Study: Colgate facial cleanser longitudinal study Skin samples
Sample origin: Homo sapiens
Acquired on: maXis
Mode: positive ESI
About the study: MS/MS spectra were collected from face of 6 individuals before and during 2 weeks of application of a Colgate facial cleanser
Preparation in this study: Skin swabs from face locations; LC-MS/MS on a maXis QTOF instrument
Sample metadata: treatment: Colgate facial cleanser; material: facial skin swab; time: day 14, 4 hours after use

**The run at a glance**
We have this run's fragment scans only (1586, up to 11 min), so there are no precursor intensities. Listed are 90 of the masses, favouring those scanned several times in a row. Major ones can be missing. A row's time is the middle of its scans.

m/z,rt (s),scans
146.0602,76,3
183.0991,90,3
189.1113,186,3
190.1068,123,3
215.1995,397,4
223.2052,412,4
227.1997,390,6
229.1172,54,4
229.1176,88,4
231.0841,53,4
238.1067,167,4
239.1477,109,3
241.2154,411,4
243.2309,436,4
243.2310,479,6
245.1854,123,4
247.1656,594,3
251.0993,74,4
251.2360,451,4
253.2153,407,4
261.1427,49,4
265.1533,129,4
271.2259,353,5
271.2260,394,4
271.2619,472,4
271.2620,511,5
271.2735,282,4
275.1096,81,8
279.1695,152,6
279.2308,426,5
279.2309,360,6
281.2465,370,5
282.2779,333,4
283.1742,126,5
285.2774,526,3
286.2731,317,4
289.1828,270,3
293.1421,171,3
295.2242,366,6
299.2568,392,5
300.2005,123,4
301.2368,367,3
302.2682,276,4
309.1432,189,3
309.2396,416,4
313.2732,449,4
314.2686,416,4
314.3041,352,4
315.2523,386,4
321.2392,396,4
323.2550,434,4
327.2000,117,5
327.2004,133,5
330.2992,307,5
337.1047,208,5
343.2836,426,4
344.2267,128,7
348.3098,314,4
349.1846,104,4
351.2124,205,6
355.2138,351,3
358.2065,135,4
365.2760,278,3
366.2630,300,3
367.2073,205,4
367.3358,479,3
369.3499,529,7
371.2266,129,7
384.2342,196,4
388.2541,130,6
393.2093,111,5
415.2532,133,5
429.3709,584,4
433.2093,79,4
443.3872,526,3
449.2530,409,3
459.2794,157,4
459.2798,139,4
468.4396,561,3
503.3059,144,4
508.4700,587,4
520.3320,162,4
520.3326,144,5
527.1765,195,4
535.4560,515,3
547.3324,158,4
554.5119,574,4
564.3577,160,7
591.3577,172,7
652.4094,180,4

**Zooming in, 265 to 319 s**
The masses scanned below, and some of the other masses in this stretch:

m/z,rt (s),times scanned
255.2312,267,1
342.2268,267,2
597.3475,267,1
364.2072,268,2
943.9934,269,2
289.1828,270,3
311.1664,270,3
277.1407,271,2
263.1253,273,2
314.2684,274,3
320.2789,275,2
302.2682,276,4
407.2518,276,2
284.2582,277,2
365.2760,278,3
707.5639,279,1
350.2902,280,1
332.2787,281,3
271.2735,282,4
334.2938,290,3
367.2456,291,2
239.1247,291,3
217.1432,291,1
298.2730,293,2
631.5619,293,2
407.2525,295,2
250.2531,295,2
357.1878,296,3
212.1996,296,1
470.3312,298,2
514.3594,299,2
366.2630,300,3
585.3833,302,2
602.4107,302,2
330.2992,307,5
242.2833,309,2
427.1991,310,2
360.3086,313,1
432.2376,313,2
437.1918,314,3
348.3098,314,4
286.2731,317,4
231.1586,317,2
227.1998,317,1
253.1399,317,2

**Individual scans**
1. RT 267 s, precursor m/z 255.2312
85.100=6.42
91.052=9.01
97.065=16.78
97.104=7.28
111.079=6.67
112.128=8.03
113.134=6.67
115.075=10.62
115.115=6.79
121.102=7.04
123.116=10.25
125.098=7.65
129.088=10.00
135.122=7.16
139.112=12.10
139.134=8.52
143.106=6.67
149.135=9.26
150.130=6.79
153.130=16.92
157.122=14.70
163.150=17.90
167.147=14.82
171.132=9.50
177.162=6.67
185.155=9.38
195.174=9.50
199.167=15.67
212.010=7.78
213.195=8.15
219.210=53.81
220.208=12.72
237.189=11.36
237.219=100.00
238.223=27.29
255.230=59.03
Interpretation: The ion is C16H31O2+. Class: Lactones.

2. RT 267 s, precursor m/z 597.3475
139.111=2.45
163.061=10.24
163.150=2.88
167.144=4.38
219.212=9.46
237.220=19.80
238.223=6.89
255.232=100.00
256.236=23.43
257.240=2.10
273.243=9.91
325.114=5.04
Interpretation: Likely formula C28H52O13 ([M+H]+, ion C28H53O13+).

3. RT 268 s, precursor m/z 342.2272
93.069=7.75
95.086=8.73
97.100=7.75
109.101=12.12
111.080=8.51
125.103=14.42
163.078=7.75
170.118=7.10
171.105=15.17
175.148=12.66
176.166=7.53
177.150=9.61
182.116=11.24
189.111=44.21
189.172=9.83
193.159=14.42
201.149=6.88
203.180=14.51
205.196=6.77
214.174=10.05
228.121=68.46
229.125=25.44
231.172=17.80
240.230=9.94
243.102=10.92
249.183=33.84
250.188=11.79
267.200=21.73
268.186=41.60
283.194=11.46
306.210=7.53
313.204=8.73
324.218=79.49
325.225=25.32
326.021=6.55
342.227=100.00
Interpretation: Likely formula C18H31NO5 ([M+H]+, ion C18H32NO5+).

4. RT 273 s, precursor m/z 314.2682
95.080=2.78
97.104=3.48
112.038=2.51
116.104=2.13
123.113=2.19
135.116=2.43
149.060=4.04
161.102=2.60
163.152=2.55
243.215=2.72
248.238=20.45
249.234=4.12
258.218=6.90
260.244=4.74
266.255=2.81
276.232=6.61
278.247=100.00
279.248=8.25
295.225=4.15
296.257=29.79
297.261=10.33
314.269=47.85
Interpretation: Likely formula C18H35NO3 ([M+H]+, ion C18H36NO3+).

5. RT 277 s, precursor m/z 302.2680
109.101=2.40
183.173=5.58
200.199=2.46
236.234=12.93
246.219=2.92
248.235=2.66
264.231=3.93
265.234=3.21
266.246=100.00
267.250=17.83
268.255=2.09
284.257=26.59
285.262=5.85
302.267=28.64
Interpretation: The ion is C17H36NO3+.

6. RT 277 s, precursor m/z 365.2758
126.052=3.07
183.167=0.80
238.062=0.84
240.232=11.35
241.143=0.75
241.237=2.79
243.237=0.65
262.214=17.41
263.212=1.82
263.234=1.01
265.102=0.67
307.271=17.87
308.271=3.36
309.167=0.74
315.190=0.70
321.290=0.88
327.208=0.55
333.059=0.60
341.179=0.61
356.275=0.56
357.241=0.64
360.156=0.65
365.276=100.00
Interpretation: Lauramidopropyl betaine, CCCCCCCCCCCC(=O)NCCC[N+](C)(C)CC(=O)[O-] or a close isomer (C19H38N2O3, [M+Na]+).

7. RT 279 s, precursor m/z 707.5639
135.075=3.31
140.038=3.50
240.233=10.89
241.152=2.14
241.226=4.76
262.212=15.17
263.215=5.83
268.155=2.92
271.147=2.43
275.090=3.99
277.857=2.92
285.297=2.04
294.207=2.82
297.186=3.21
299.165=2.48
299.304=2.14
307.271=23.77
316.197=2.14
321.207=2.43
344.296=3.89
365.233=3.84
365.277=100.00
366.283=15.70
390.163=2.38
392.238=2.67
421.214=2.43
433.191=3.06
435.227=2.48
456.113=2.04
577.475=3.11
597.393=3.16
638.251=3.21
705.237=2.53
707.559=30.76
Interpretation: Comes out with scan 6, and together they fit one molecule, C19H38N2O3, as [M+Na]+ there and [2M+Na]+ here. So this ion is probably C38H76N4NaO6+.

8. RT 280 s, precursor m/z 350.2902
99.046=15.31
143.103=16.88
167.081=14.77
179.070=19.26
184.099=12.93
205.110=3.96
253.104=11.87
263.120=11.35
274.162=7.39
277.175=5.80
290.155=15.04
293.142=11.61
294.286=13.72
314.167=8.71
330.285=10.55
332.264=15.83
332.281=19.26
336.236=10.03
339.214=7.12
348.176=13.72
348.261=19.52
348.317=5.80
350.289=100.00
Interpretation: Mass differences fit H2O to 332.281. Best ion formula, uncertain: C18H40NO5+. This ion alone may not settle the call.

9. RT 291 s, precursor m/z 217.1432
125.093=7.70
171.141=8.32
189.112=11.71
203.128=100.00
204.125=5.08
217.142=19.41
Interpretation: Likely formula C11H20O4 ([M+H]+, ion C11H21O4+).
Chance of each structure for C11H20O4 [M+H]+: Dimethyl azelate, COC(=O)CCCCCCCC(=O)OC 0.41 | Undecanedioic acid, O=C(O)CCCCCCCCCC(=O)O 0.06 | 10-Methoxy-10-oxodecanoic acid, COC(=O)CCCCCCCCC(=O)O 0.04 | not listed 0.49

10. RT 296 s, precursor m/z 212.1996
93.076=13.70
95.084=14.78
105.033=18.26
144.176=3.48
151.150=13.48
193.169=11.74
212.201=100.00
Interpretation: Best ion formula, uncertain: C13H26NO+. This scan alone may not settle the call.

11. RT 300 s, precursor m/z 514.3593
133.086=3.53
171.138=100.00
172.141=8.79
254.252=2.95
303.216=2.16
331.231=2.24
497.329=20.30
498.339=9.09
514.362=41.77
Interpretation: Likely formula C24H48O10 ([M+NH4]+, ion C24H52NO10+).
Chance of each structure for C24H48O10 [M+NH4]+: CCCCCCCC(=O)OCCOCCOCCOCCOCCOCCOCCOCCO 0.42 | CCCCC(CC)C(=O)OCCOCCOCCOCCOCCOCCOCCOCCO 0.23 | not listed 0.35

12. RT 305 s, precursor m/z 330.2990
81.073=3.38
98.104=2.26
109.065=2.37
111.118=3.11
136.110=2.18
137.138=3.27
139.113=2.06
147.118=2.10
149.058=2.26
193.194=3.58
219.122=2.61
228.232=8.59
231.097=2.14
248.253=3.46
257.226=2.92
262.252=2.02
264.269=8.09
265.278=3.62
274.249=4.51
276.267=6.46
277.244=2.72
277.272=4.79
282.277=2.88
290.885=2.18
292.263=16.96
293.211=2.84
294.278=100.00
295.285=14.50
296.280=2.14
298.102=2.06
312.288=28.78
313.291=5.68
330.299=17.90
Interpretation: The ion is C19H40NO3+.

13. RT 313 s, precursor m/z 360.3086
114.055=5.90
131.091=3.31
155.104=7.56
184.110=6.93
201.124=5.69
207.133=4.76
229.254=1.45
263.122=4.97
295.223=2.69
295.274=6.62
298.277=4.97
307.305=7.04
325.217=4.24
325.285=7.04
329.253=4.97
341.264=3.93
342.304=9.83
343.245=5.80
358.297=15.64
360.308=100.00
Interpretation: Best ion formula, uncertain: C20H42NO4+. This scan alone may not settle the call.

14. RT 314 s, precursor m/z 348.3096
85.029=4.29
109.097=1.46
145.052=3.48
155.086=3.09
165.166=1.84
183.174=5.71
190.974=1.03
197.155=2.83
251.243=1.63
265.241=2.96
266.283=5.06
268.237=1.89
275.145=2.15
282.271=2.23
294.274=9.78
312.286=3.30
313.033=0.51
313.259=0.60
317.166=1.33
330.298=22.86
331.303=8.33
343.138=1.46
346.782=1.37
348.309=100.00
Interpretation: Mass differences fit H2O to 330.298. Best ion formula, uncertain: C19H42NO4+.
Chance of each structure for C19H41NO4 [M+H]+: 5-(tetradecylamino)pentane-1,2,3,4-tetrol, CCCCCCCCCCCCCCNCC(O)C(O)C(O)CO 0.13 | not listed 0.87

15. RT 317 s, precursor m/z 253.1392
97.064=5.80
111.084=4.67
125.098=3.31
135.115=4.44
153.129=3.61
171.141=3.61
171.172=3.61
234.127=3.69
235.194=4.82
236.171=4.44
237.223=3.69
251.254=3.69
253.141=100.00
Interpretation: Best ion formula, uncertain: C12H22NaO4+. This scan alone may not settle the call.

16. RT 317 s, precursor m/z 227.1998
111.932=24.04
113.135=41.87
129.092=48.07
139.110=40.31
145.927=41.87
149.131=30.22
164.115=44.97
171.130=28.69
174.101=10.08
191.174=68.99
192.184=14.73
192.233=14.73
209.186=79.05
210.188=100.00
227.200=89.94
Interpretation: Likely formula C14H26O2 ([M+H]+, ion C14H27O2+). Some main peaks are unassigned, so the spectrum may be mixed.

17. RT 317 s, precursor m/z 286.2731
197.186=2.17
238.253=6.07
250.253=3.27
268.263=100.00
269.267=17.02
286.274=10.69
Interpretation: Mass differences fit H2O to 268.263. [M+H]+ of C17H35NO2; a weak lead is 1-aminoheptadec-3-ene-1,2-diol, CCCCCCCCCCCCCC=CC(O)C(N)O or something close to it.

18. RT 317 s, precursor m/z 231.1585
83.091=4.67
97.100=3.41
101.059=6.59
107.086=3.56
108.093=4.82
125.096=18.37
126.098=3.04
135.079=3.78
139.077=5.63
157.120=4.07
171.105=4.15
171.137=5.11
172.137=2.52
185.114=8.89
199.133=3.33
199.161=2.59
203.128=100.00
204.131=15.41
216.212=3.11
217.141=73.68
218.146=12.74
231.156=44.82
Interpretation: Mass differences fit C2H4 to 203.128. Tentatively 9-O-ethyl 1-O-methyl nonanedioate, CCOC(=O)CCCCCCCC(=O)OC (C12H22O4, [M+H]+).
Chance of each structure for C12H22O4 [M+H]+: 9-O-ethyl 1-O-methyl nonanedioate, CCOC(=O)CCCCCCCC(=O)OC 0.63 | not listed 0.37

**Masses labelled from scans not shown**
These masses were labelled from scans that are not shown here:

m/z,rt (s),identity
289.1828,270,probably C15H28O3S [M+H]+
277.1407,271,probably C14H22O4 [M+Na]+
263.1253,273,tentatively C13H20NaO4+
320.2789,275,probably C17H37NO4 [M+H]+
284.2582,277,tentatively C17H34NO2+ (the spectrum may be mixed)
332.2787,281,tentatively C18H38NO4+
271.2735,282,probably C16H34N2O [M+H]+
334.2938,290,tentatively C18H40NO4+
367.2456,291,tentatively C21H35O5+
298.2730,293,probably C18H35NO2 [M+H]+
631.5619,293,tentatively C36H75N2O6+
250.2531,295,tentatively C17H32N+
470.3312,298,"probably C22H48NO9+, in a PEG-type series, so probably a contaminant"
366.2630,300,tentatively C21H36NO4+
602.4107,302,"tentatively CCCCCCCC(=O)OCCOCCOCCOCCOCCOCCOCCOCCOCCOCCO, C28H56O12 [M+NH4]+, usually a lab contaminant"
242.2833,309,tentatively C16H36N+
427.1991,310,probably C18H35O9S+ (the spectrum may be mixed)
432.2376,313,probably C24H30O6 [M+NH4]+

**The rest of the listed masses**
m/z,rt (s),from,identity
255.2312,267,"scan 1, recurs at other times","C16H31O2+ (perhaps background, or a peak's tail)"
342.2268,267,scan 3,probably C18H31NO5 [M+H]+
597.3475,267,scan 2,probably C28H52O13 [M+H]+
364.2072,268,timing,probably [M+Na]+ of the molecule that gives 342.2268 (C18H31NO5)
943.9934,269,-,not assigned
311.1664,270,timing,probably [M+Na]+ of the molecule that gives 289.1828 (C15H28O3S)
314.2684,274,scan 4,probably C18H35NO3 [M+H]+
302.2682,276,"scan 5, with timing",probably [M+H-H2O]+ of the molecule that gives 320.2789 (C17H37NO4)
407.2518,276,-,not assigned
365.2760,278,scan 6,"Lauramidopropyl betaine or an isomer, C19H38N2O3 [M+Na]+, usually a lab contaminant"
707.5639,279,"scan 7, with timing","probably [2M+Na]+ of the molecule that gives 365.2760 (Lauramidopropyl betaine or an isomer), usually a lab contaminant"
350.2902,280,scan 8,tentatively C18H40NO5+
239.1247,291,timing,probably [M+Na]+ of the molecule that gives 217.1432 (C11H20O4)
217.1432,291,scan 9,probably C11H20O4 [M+H]+
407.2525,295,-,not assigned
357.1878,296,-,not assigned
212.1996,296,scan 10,tentatively C13H26NO+
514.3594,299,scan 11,"probably C24H48O10 [M+NH4]+, in a PEG-type series, so probably a contaminant"
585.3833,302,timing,"probably [M+H]+ of the molecule that gives 602.4107 (tentatively CCCCCCCC(=O)OCCOCCOCCOCCOCCOCCOCCOCCOCCOCCO), usually a lab contaminant"
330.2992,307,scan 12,C19H40NO3+
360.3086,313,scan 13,tentatively C20H42NO4+
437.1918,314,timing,probably [M+Na]+ of the molecule that gives 432.2376 (C24H30O6)
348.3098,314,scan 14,tentatively C19H42NO4+
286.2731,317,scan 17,"tentatively 1-aminoheptadec-3-ene-1,2-diol or an isomer, C17H35NO2 [M+H]+"
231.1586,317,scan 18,"tentatively 9-O-ethyl 1-O-methyl nonanedioate, C12H22O4 [M+H]+"
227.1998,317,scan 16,probably C14H26O2 [M+H]+ (the spectrum may be mixed)
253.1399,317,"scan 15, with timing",probably [M+Na]+ of the molecule that gives 231.1586 (tentatively 9-O-ethyl 1-O-methyl nonanedioate)

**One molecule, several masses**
- At 267 s, 2 masses probably come from one molecule, C18H31NO5: 342.2268 [M+H]+ and 364.2072 [M+Na]+.
- At 270 s, 2 masses probably come from one molecule, C15H28O3S: 289.1828 [M+H]+ and 311.1664 [M+Na]+.
- At 275 s, 2 masses probably come from one molecule, C17H37NO4: 320.2789 [M+H]+ and 302.2682 [M+H-H2O]+.
- At 278 s, 2 masses probably come from one molecule, Lauramidopropyl betaine or an isomer (C19H38N2O3), usually a lab contaminant: 365.2760 [M+Na]+ and 707.5639 [2M+Na]+.
- At 291 s, 2 masses probably come from one molecule, C11H20O4: 217.1432 [M+H]+ and 239.1247 [M+Na]+.
- At 302 s, 2 masses probably come from one molecule, tentatively CCCCCCCC(=O)OCCOCCOCCOCCOCCOCCOCCOCCOCCOCCO (C28H56O12), usually a lab contaminant: 602.4107 [M+NH4]+ and 585.3833 [M+H]+.
- At 313 s, 2 masses probably come from one molecule, C24H30O6: 432.2376 [M+NH4]+ and 437.1918 [M+Na]+.
- At 317 s, 2 masses probably come from one molecule, tentatively 9-O-ethyl 1-O-methyl nonanedioate (C12H22O4): 231.1586 [M+H]+ and 253.1399 [M+Na]+.